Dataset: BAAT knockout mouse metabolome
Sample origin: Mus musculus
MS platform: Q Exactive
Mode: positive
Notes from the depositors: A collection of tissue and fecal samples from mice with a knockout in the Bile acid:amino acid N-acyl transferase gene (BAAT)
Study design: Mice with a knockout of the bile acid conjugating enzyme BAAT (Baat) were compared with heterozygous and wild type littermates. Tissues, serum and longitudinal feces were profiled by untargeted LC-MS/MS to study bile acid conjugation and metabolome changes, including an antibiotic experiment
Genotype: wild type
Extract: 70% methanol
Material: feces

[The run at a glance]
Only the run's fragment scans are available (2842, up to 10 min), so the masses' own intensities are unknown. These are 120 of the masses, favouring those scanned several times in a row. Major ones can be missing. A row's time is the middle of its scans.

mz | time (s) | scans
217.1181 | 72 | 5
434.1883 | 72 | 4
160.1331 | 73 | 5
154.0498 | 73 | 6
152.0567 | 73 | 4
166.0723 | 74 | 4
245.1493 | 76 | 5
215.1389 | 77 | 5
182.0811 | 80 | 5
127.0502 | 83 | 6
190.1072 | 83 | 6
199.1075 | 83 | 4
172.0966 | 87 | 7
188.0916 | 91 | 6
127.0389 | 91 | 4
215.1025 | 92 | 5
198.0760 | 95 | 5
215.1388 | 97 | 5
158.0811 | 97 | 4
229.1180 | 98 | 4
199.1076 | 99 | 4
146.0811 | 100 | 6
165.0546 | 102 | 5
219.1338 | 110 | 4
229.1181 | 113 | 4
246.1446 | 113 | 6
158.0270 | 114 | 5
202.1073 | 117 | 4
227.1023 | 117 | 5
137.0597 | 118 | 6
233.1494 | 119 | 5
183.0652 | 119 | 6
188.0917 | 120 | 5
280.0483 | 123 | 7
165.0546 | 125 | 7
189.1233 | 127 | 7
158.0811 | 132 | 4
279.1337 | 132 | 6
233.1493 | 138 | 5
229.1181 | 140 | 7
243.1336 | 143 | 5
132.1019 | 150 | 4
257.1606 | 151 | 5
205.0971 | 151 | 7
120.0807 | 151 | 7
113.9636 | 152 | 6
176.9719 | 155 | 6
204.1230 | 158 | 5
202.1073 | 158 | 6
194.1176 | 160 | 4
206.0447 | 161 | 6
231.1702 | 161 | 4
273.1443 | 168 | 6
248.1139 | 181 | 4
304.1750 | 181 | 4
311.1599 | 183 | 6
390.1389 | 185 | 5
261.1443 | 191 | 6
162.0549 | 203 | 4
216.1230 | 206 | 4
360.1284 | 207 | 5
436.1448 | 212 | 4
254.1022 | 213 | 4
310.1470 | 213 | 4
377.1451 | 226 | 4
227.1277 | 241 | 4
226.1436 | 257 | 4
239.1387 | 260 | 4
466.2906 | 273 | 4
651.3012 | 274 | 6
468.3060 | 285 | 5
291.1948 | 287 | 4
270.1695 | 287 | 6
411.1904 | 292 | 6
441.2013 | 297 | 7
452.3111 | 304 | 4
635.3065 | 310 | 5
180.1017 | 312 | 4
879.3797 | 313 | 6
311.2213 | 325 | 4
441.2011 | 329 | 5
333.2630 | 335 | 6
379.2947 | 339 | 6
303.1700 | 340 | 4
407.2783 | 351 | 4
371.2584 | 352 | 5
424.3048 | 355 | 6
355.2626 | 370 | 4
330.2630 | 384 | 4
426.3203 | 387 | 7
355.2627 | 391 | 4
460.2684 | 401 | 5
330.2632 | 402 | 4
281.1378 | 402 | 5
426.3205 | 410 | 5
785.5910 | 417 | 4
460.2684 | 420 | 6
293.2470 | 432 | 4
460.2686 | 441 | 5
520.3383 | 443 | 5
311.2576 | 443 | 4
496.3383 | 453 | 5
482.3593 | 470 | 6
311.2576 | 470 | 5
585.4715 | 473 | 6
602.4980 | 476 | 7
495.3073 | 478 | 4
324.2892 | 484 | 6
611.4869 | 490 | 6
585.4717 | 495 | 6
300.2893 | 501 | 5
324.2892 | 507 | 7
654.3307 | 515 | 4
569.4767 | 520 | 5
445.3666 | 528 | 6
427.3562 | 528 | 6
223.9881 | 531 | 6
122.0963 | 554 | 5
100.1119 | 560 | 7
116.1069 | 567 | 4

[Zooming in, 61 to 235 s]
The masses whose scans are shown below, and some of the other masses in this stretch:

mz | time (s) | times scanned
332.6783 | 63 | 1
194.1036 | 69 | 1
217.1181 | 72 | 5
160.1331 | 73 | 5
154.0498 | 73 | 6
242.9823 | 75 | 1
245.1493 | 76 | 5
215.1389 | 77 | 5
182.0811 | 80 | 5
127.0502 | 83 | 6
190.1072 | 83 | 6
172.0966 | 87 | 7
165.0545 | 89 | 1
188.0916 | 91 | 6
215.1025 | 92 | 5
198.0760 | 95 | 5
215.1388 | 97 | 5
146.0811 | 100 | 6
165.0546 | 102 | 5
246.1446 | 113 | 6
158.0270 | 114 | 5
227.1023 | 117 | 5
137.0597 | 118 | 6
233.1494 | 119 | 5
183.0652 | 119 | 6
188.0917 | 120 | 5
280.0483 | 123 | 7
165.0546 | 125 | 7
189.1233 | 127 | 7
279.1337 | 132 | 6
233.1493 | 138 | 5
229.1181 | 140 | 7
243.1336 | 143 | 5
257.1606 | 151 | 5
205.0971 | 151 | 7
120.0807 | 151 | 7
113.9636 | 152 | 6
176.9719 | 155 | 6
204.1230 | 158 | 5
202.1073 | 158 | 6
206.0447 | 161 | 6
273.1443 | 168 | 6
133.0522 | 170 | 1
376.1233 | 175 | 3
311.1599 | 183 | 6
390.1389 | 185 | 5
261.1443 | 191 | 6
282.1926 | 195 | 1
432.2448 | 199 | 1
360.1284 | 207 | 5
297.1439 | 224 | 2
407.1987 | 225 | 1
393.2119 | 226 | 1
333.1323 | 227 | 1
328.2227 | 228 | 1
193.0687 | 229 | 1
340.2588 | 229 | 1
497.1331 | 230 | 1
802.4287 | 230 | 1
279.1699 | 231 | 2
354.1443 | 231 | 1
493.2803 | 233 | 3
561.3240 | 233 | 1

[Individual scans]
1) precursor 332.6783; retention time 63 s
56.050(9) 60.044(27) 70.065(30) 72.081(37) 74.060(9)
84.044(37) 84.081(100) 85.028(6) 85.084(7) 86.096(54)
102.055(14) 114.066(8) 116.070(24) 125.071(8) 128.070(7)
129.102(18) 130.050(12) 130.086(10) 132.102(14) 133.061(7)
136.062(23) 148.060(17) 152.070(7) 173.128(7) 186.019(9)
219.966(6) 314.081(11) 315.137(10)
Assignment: Fragments with one fitting formula: 132.102 C6H14NO2+, 130.086 C6H12NO2+, 130.050 C5H8NO3+, 129.102 C6H13N2O+, 128.070 C6H10NO2+, 125.071 C6H9N2O+, 116.070 C5H10NO2+, 114.066 C4H8N3O+, 102.055 C4H8NO2+, 86.096 C5H12N+, 85.028 C4H5O2+, 84.081 C5H10N+, 84.044 C4H6NO+, 74.060 C3H8NO+, 72.081 C4H10N+, 70.065 C4H8N+, 60.044 C2H6NO+, 56.050 C3H6N+. Possible markers: 86.096 (leucine or isoleucine immonium), 84.081 (lysine or pipecolate immonium), 84.044 (glutamate or glutamine fragment).

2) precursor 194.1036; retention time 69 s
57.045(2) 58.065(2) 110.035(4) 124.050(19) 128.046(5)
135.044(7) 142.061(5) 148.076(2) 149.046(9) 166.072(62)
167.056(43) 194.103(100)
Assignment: Ion formula probably C8H12N5O+. This spectrum alone may not be enough to confirm it. Estimated probability 0.84.
Ranked candidates for C8H11N5O [M+H]+: 2-(dimethylamino)-3-methyl-7H-purin-6-one, CN(C)c1nc(=O)c2[nH]cnc2n1C: 0.17; CN(C)c1nc(O)c2c(ncn2C)n1: 0.10; 2-(dimethylamino)-9-methyl-1H-purin-6-one, CN(C)c1nc2c(ncn2C)c(=O)[nH]1: 0.07; other: 0.66
Annotated peaks: 110.035 = C4H4N3O+ (C4H8N2 lost); 124.050 = C5H6N3O+ (C3H6N2 lost); 149.046 = C6H5N4O+ (C2H7N lost); 166.072 = C6H8N5O+ (C2H4 lost); 194.103 = C8H12N5O+ precursor

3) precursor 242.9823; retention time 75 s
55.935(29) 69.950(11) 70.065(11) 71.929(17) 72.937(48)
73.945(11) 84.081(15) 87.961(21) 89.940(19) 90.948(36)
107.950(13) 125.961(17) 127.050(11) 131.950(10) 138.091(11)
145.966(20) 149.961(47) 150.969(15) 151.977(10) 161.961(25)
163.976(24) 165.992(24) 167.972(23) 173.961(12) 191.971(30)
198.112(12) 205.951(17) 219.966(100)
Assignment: Likely inorganic or metal-containing ion. Estimated probability 0.80.

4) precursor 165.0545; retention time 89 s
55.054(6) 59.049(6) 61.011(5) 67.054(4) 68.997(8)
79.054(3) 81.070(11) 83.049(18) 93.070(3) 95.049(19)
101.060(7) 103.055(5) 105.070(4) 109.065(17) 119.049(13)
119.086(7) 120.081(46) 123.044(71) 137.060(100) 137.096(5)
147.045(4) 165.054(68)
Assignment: Losses from the precursor: CO to 137.060, C2H2O to 123.044, CH2O2 to 119.049. Fragments with one fitting formula: 137.060 C8H9O2+, 123.044 C7H7O2+, 109.065 C7H9O+, 103.055 C8H7+, 101.060 C5H9O2+, 95.049 C6H7O+, 83.049 C5H7O+, 59.049 C3H7O+, 55.054 C4H7+.

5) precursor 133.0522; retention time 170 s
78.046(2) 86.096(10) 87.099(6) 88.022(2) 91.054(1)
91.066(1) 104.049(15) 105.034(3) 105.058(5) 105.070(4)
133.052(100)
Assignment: Losses from the precursor: CO to 105.058. Fragments with one fitting formula: 104.049 C7H6N+, 91.054 C7H7+.

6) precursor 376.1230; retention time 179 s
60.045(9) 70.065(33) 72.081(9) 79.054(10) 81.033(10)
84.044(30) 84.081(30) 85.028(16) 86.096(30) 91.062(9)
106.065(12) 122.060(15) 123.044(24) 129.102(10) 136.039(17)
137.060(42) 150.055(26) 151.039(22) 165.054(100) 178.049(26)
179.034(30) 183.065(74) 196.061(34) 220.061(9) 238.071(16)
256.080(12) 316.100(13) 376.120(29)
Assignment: The ion is C15H22NO10+. This scan alone may not settle the call. Estimated probability 0.98.
Annotated peaks: 60.045 = C2H6NO+; 70.065 = C4H8N+; 72.081 = C4H10N+; 79.054 = C6H7+; 81.033 = C5H5O+; 84.044 = C4H6NO+; 84.081 = C5H10N+; 85.028 = C4H5O2+; 86.096 = C5H12N+; 106.065 = C7H8N+; 122.060 = C7H8NO+; 123.044 = C7H7O2+; 136.039 = C7H6NO2+; 137.060 = C8H9O2+; 150.055 = C8H8NO2+; 151.039 = C8H7O3+; 165.054 = C9H9O3+; 178.049 = C9H8NO3+; 179.034 = C9H7O4+; 183.065 = C9H11O4+; 196.061 = C9H10NO4+; 238.071 = C11H12NO5+; 256.080 = C11H14NO6+; 376.120 = C15H22NO10+ precursor

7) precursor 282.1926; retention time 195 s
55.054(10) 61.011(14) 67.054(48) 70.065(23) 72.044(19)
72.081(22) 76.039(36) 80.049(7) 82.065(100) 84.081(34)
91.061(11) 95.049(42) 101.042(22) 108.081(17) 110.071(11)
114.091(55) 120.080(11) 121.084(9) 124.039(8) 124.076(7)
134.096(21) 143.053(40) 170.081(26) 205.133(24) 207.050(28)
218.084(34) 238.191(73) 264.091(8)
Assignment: Fragments with one fitting formula: 134.096 C9H12N+, 120.080 C8H10N+, 110.071 C5H8N3+, 108.081 C7H10N+, 84.081 C5H10N+, 82.065 C5H8N+, 80.049 C5H6N+, 76.039 C2H6NO2+, 72.081 C4H10N+, 72.044 C3H6NO+, 70.065 C4H8N+, 67.054 C5H7+, 55.054 C4H7+. Possible markers: 84.081 (lysine or pipecolate immonium), 70.065 (proline immonium).

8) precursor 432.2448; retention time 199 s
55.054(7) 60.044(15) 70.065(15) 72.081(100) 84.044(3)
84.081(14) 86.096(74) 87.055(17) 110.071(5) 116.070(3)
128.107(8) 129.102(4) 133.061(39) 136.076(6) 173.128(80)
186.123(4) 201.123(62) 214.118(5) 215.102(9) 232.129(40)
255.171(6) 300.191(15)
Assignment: C18H34N5O7+; most likely C18H33N5O7 as [M+H]+. No structure assigned. This scan alone may not settle the call. Estimated probability 0.84.
Ranked candidates for C18H33N5O7 [M+H]+: CC(C)CC(NC(=O)C(NC(=O)C(N)CC(N)=O)C(C)C)C(=O)NC(CO)C(=O)O (in silico): 0.10; other: 0.90
Annotated peaks: 55.054 = C4H7+; 60.044 = C2H6NO+; 70.065 = C4H8N+; 72.081 = C4H10N+; 84.081 = C5H10N+; 86.096 = C5H12N+; 87.055 = C3H7N2O+; 110.071 = C5H8N3+; 128.107 = C7H14NO+; 129.102 = C6H13N2O+; 133.061 = C4H9N2O3+; 136.076 = C8H10NO+; 173.128 = C8H17N2O2+; 201.123 = C9H17N2O3+; 214.118 = C9H16N3O3+; 215.102 = C9H15N2O4+; 232.129 = C9H18N3O4+; 255.171 = C13H23N2O3+; 300.191 = C14H26N3O4+

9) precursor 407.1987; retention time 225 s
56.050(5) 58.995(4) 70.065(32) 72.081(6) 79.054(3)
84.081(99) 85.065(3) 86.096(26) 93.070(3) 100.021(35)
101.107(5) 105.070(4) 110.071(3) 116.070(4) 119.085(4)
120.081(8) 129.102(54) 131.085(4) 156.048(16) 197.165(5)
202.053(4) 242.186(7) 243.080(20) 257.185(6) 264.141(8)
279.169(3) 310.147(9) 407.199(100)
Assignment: Formula candidates: C21H31N2O4S+, score 0.62. Top candidate: [M+H]+ of C21H30N2O4S. Under C21H31N2O4S+: fragments: 310.147 C16H24NO3S+, 264.141 C15H22NOS+, 257.185 C13H25N2O3+, 243.080 C10H15N2O3S+, 202.053 C8H12NO3S+, 197.165 C11H21N2O+, 156.048 C7H10NOS+, 131.085 C10H11+, 129.102 C6H13N2O+, 120.081 C8H10N+, 119.085 C9H11+, 116.070 C5H10NO2+, 105.070 C8H9+, 101.107 C5H13N2+, 100.021 C4H6NS+, 86.096 C5H12N+, 84.081 C5H10N+, 72.081 C4H10N+, 70.065 C4H8N+, 56.050 C3H6N+.

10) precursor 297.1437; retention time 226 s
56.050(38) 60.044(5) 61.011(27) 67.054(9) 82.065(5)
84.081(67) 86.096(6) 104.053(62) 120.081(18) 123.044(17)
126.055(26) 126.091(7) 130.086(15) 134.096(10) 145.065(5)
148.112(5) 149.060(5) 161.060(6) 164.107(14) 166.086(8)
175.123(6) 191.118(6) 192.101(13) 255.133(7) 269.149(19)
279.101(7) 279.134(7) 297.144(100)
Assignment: Ion formula probably C14H21N2O5+. Estimated probability 0.88. Class: Carboxylic acids and derivatives.
Annotated peaks: 56.050 = C3H6N+; 60.044 = C2H6NO+; 67.054 = C5H7+; 82.065 = C5H8N+; 84.081 = C5H10N+; 86.096 = C5H12N+; 120.081 = C8H10N+; 123.044 = C7H7O2+; 126.055 = C6H8NO2+; 126.091 = C7H12NO+; 130.086 = C6H12NO2+; 134.096 = C9H12N+; 145.065 = C10H9O+; 148.112 = C10H14N+; 149.060 = C9H9O2+; 161.060 = C10H9O2+; 164.107 = C10H14NO+; 166.086 = C9H12NO2+; 175.123 = C11H15N2+; 191.118 = C11H15N2O+; 192.101 = C11H14NO2+; 255.133 = C12H19N2O4+ (C2H2O lost); 269.149 = C13H21N2O4+ (CO lost); 279.134 = C14H19N2O4+ (H2O lost); 297.144 = C14H21N2O5+ precursor

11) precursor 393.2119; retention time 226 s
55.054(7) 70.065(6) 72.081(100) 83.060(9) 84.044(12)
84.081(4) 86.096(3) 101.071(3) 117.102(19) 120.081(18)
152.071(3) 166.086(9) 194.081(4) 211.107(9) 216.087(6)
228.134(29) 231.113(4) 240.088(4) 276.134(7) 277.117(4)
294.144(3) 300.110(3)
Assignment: Likely Val-Gln-Phe, CC(C)C(N)C(=O)NC(CCC(N)=O)C(=O)NC(Cc1ccccc1)C(=O)O or a close isomer (C19H28N4O5, [M+H]+). Estimated probability 0.74. Class: Polypeptides.
Annotated peaks: 55.054 = C4H7+; 70.065 = C4H8N+; 72.081 = C4H10N+; 83.060 = C4H7N2+; 84.044 = C4H6NO+; 117.102 = C5H13N2O+; 120.081 = C8H10N+; 166.086 = C9H12NO2+; 211.107 = C10H15N2O3+; 216.087 = C9H14NO5+; 228.134 = C10H18N3O3+; 276.134 = C14H18N3O3+

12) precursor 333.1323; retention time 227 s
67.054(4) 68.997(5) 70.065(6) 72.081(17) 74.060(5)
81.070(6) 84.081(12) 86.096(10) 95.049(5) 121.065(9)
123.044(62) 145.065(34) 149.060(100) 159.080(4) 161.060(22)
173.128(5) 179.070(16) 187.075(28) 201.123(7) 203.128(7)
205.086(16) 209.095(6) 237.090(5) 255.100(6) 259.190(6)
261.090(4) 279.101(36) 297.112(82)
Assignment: Losses from the precursor: 2 H2O to 297.112, 3 H2O to 279.101, C6H10O4 to 187.075. Fragments with one fitting formula: 173.128 C8H17N2O2+, 123.044 C7H7O2+, 121.065 C8H9O+, 86.096 C5H12N+, 84.081 C5H10N+, 81.070 C6H9+, 72.081 C4H10N+, 70.065 C4H8N+.

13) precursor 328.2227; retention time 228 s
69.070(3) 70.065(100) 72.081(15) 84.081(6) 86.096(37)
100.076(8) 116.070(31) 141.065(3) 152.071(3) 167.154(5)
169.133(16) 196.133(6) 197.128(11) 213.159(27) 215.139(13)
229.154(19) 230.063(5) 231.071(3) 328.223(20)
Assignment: C16H30N3O4+; most likely C16H29N3O4 as [M+H]+. No structure assigned. Estimated probability 0.98. Class: Carboxylic acids and derivatives.
Ranked candidates for C16H29N3O4 [M+H]+: Ile-Val-Pro, CCC(C)C(N)C(=O)NC(C(=O)N1CCCC1C(=O)O)C(C)C: 0.14; Leu-Val-Pro, CC(C)CC(N)C(=O)NC(C(=O)N1CCCC1C(=O)O)C(C)C: 0.06; Val-Ile-Pro, CCC(C)C(NC(=O)C(N)C(C)C)C(=O)N1CCCC1C(=O)O: 0.06; other: 0.74
Annotated peaks: 70.065 = C4H8N+; 72.081 = C4H10N+; 84.081 = C5H10N+; 86.096 = C5H12N+; 100.076 = C5H10NO+; 116.070 = C5H10NO2+; 167.154 = C10H19N2+; 169.133 = C9H17N2O+; 196.133 = C11H18NO2+; 197.128 = C10H17N2O2+; 213.159 = C11H21N2O2+; 215.139 = C10H19N2O3+; 229.154 = C11H21N2O3+ (C5H9NO lost); 328.223 = C16H30N3O4+ precursor

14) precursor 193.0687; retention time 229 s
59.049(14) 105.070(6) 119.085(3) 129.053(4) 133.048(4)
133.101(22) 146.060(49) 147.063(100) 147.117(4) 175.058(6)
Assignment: Likely siloxane background ion. Estimated probability 0.95.

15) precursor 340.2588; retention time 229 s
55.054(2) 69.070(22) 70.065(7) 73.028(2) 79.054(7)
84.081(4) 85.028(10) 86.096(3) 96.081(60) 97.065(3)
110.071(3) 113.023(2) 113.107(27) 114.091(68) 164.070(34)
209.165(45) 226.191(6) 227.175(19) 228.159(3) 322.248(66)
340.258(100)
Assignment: Likely O=C1CCCCCNC(=O)CCCCCNC(=O)CCCCCN1 (C18H33N3O3, [M+H]+). Estimated probability 0.74. Class: Lactams.
Ranked candidates for C18H33N3O3 [M+H]+: O=C1CCCCCNC(=O)CCCCCNC(=O)CCCCCN1: 0.74; other: 0.26
Annotated peaks: 69.070 = C5H9+; 70.065 = C4H8N+; 79.054 = C6H7+; 84.081 = C5H10N+; 85.028 = C4H5O2+; 86.096 = C5H12N+; 96.081 = C6H10N+; 97.065 = C6H9O+; 113.107 = C6H13N2+; 114.091 = C6H12NO+; 164.070 = C9H10NO2+; 209.165 = C12H21N2O+; 226.191 = C12H24N3O+; 227.175 = C12H23N2O2+; 228.159 = C12H22NO3+; 322.248 = C18H32N3O2+ (H2O lost); 340.258 = C18H34N3O3+ precursor

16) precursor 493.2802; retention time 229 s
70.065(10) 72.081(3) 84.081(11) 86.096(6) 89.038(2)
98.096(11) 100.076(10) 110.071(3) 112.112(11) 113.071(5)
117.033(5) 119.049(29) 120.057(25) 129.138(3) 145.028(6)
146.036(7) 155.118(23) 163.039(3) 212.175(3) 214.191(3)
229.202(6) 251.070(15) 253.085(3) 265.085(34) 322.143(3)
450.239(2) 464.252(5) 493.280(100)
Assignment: Tentatively O=C1C2c3cc(ccc3OC2c2ccc(O)cc2)C2CC(O)=NCCCN1CCCCNCCCN2 or a related isomer (C28H36N4O4, [M+H]+). Estimated probability 0.51.
Ranked candidates for C28H36N4O4 [M+H]+: O=C1C2c3cc(ccc3OC2c2ccc(O)cc2)C2CC(O)=NCCCN1CCCCNCCCN2: 0.35; O=C1CC2NCCCNCCCCN(CCCN1)C(=O)C=Cc1ccc(O)c(c1)Oc1ccc2cc1: 0.12; O=C1CC2NCCCNCCCCN(CCCN1)C(=O)C1c3c(cccc32)OC1c1ccc(O)cc1: 0.11; O=C1CC2NCCCCNCCCN(CCCN1)C(=O)C1c3cc2ccc3OC1c1ccc(O)cc1: 0.06; other: 0.36
Annotated peaks: 70.065 = C4H8N+; 72.081 = C4H10N+; 84.081 = C5H10N+; 86.096 = C5H12N+; 89.038 = C7H5+; 98.096 = C6H12N+; 100.076 = C5H10NO+; 110.071 = C5H8N3+; 112.112 = C7H14N+; 113.071 = C5H9N2O+; 117.033 = C8H5O+; 119.049 = C8H7O+; 120.057 = C8H8O+•; 129.138 = C7H17N2+; 145.028 = C9H5O2+; 146.036 = C9H6O2+•; 155.118 = C8H15N2O+; 163.039 = C9H7O3+; 212.175 = C11H22N3O+; 214.191 = C11H24N3O+; 229.202 = C11H25N4O+; 251.070 = C16H11O3+; 253.085 = C16H13O3+; 265.085 = C17H13O3+; 322.143 = C20H20NO3+; 450.239 = C26H32N3O4+ (C2H5N lost); 464.252 = C27H34N3O4+ (CH3N lost); 493.280 = C28H37N4O4+ precursor

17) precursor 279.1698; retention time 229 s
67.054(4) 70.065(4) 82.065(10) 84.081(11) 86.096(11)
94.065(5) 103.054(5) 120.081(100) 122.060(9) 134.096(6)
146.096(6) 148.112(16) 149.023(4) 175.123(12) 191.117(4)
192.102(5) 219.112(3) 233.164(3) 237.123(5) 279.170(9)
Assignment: Tentatively Phenylalanylisoleucine, CCC(C)C(NC(=O)C(N)Cc1ccccc1)C(=O)O or a related isomer (C15H22N2O3, [M+H]+). Estimated probability 0.53. Class: Carboxylic acids and derivatives.
Annotated peaks: 70.065 = C4H8N+; 82.065 = C5H8N+; 84.081 = C5H10N+; 86.096 = C5H12N+; 94.065 = C6H8N+; 103.054 = C8H7+; 120.081 = C8H10N+; 122.060 = C7H8NO+; 134.096 = C9H12N+; 146.096 = C10H12N+; 148.112 = C10H14N+; 175.123 = C11H15N2+; 191.117 = C11H15N2O+ (C4H8O2 lost); 192.102 = C11H14NO2+ (C4H9NO lost); 237.123 = C12H17N2O3+ (C3H6 lost); 279.170 = C15H23N2O3+ precursor

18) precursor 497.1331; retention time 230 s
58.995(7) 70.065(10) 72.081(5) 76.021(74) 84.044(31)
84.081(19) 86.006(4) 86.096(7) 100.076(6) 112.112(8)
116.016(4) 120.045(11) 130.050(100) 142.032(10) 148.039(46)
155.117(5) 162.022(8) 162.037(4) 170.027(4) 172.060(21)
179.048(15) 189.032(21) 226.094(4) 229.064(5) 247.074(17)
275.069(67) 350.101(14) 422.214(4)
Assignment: C20H25N4O9S+; most likely C20H24N4O9S as [M+H]+. No structure assigned. Estimated probability 0.79. Class: Carboxylic acids and derivatives.
Annotated peaks: 58.995 = C2H3S+; 70.065 = C4H8N+; 72.081 = C4H10N+; 76.021 = C2H6NS+; 84.044 = C4H6NO+; 84.081 = C5H10N+; 86.096 = C5H12N+; 100.076 = C5H10NO+; 112.112 = C7H14N+; 120.045 = C7H6NO+; 130.050 = C5H8NO3+; 142.032 = C6H8NOS+; 148.039 = C8H6NO2+; 155.117 = C8H15N2O+; 162.022 = C5H8NO3S+; 170.027 = C7H8NO2S+; 172.060 = C7H10NO4+; 350.101 = C12H20N3O7S+

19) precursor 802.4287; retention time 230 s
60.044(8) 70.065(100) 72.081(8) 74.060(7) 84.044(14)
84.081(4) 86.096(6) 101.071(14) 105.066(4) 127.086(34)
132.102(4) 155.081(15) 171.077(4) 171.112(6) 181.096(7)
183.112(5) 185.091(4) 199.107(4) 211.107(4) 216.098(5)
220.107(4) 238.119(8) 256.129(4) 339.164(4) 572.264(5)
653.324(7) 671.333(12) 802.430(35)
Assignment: Fragments with one fitting formula: 155.081 C7H11N2O2+, 127.086 C6H11N2O+, 101.071 C4H9N2O+, 86.096 C5H12N+, 84.044 C4H6NO+, 74.060 C3H8NO+, 72.081 C4H10N+, 70.065 C4H8N+, 60.044 C2H6NO+. Possible markers: 70.065 (proline immonium).

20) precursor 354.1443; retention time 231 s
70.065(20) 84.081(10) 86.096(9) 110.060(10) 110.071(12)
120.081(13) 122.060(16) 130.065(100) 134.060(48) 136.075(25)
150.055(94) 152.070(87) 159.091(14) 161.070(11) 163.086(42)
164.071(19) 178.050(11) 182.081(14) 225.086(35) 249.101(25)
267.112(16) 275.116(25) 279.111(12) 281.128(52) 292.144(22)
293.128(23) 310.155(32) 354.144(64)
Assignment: C19H20N3O4+; most likely C19H19N3O4 as [M+H]+. No structure assigned. Estimated probability 0.88.
Ranked candidates for C19H19N3O4 [M+H]+: Cc1ncc(CO)c(C2NC(C(=O)O)Cc3c2[nH]c2ccccc32)c1O: 0.46; Cc1ncc(CO)c(C=NC(Cc2c[nH]c3ccccc23)C(=O)O)c1O: 0.09; O=C(O)C1=CC(=CC=NC(Cc2c[nH]c3ccccc23)C(=O)O)CCN1: 0.03; other: 0.42
Annotated peaks: 70.065 = C4H8N+; 84.081 = C5H10N+; 86.096 = C5H12N+; 110.060 = C6H8NO+; 110.071 = C5H8N3+; 120.081 = C8H10N+; 122.060 = C7H8NO+; 130.065 = C9H8N+; 134.060 = C8H8NO+; 136.075 = C8H10NO+; 150.055 = C8H8NO2+; 152.070 = C8H10NO2+; 159.091 = C10H11N2+; 161.070 = C9H9N2O+; 163.086 = C9H11N2O+; 164.071 = C9H10NO2+; 178.050 = C9H8NO3+; 182.081 = C9H12NO3+; 225.086 = C10H13N2O4+; 249.101 = C16H13N2O+; 267.112 = C16H15N2O2+ (C3H5NO2 lost); 275.116 = C15H17NO4+•; 279.111 = C17H15N2O2+ (C2H5NO2 lost); 281.128 = C17H17N2O2+ (C2H3NO2 lost); 292.144 = C18H18N3O+ (CH2O3 lost); 293.128 = C18H17N2O2+ (CH3NO2 lost); 310.155 = C18H20N3O2+ (CO2 lost); 354.144 = C19H20N3O4+ precursor

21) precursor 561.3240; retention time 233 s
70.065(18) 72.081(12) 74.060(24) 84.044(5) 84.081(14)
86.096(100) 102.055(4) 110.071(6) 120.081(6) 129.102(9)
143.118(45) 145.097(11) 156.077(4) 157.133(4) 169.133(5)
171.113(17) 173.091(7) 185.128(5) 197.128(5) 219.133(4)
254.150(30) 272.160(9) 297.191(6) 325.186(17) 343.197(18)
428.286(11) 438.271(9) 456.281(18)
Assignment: Ion formula probably C24H45N6O9+. Another ion of the same compound would help confirm this. Estimated probability 0.52.
Annotated peaks: 70.065 = C4H8N+; 72.081 = C4H10N+; 74.060 = C3H8NO+; 84.044 = C4H6NO+; 84.081 = C5H10N+; 86.096 = C5H12N+; 102.055 = C4H8NO2+; 110.071 = C5H8N3+; 120.081 = C8H10N+; 129.102 = C6H13N2O+; 143.118 = C7H15N2O+; 145.097 = C6H13N2O2+; 157.133 = C8H17N2O+; 169.133 = C9H17N2O+; 171.113 = C8H15N2O2+; 173.091 = C7H13N2O3+; 185.128 = C9H17N2O2+; 197.128 = C10H17N2O2+; 254.150 = C12H20N3O3+; 272.160 = C12H22N3O4+; 456.281 = C21H38N5O6+

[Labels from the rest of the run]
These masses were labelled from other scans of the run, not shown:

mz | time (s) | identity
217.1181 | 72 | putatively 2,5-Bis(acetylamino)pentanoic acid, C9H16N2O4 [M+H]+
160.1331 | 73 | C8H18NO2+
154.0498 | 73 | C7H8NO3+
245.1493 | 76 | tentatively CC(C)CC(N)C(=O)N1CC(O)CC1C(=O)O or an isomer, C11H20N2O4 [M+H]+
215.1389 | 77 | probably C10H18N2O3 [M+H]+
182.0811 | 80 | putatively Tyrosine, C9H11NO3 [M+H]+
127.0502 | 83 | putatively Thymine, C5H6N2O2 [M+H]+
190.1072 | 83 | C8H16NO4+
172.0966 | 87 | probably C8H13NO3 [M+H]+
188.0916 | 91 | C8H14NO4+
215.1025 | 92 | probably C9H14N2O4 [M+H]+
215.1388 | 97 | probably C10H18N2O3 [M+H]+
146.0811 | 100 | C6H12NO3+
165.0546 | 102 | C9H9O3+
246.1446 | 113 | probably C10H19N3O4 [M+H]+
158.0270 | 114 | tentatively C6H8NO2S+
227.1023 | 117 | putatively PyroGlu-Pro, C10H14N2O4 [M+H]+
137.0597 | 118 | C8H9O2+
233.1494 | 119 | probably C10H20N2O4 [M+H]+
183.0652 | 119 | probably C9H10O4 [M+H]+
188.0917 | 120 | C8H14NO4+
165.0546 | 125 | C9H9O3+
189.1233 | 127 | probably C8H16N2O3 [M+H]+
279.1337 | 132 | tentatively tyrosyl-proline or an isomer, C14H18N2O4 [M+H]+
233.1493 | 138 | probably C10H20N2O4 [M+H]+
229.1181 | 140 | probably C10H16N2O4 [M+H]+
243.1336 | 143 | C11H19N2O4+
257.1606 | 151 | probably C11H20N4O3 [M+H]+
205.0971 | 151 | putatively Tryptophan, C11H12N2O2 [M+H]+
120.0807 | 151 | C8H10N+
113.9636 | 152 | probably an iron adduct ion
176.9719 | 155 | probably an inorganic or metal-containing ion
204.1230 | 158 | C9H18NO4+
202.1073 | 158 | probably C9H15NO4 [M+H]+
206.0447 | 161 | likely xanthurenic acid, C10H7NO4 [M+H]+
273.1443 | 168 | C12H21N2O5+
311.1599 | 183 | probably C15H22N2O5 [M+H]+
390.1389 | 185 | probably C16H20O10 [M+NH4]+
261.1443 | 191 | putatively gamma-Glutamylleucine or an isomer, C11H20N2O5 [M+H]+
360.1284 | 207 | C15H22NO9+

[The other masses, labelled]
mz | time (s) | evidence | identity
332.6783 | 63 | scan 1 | unknown
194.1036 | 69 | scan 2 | tentatively C8H12N5O+
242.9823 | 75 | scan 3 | probably an inorganic or metal-containing ion
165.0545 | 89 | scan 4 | unknown
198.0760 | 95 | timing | probably [M+H-NH3]+ of the molecule that gives 215.1025 (C9H14N2O4)
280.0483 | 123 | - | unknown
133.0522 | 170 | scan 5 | unknown
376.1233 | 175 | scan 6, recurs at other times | probably C15H22NO10+ (perhaps background, or a peak's tail)
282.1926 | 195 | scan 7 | unknown
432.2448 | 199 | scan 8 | probably C18H33N5O7 [M+H]+
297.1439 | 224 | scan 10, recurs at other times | tentatively C14H21N2O5+ (perhaps background, or a peak's tail)
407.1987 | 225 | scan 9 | unknown
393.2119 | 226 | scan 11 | likely Val-Gln-Phe or an isomer, C19H28N4O5 [M+H]+
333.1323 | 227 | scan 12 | unknown
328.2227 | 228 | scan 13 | probably C16H29N3O4 [M+H]+
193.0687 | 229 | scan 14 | probably a siloxane background ion
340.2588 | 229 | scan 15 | likely O=C1CCCCCNC(=O)CCCCCNC(=O)CCCCCN1, C18H33N3O3 [M+H]+, usually a lab contaminant
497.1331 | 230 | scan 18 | probably C20H24N4O9S [M+H]+
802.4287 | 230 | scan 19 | unknown
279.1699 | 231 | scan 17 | tentatively Phenylalanylisoleucine or an isomer, C15H22N2O3 [M+H]+
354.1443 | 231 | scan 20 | probably C19H19N3O4 [M+H]+
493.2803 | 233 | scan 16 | tentatively O=C1C2c3cc(ccc3OC2c2ccc(O)cc2)C2CC(O)=NCCCN1CCCCNCCCN2 or an isomer, C28H36N4O4 [M+H]+
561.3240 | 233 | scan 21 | tentatively C24H45N6O9+

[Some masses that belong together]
- At 92 s, 2 masses probably come from one molecule, C9H14N2O4: 215.1025 [M+H]+ and 198.0760 [M+H-NH3]+.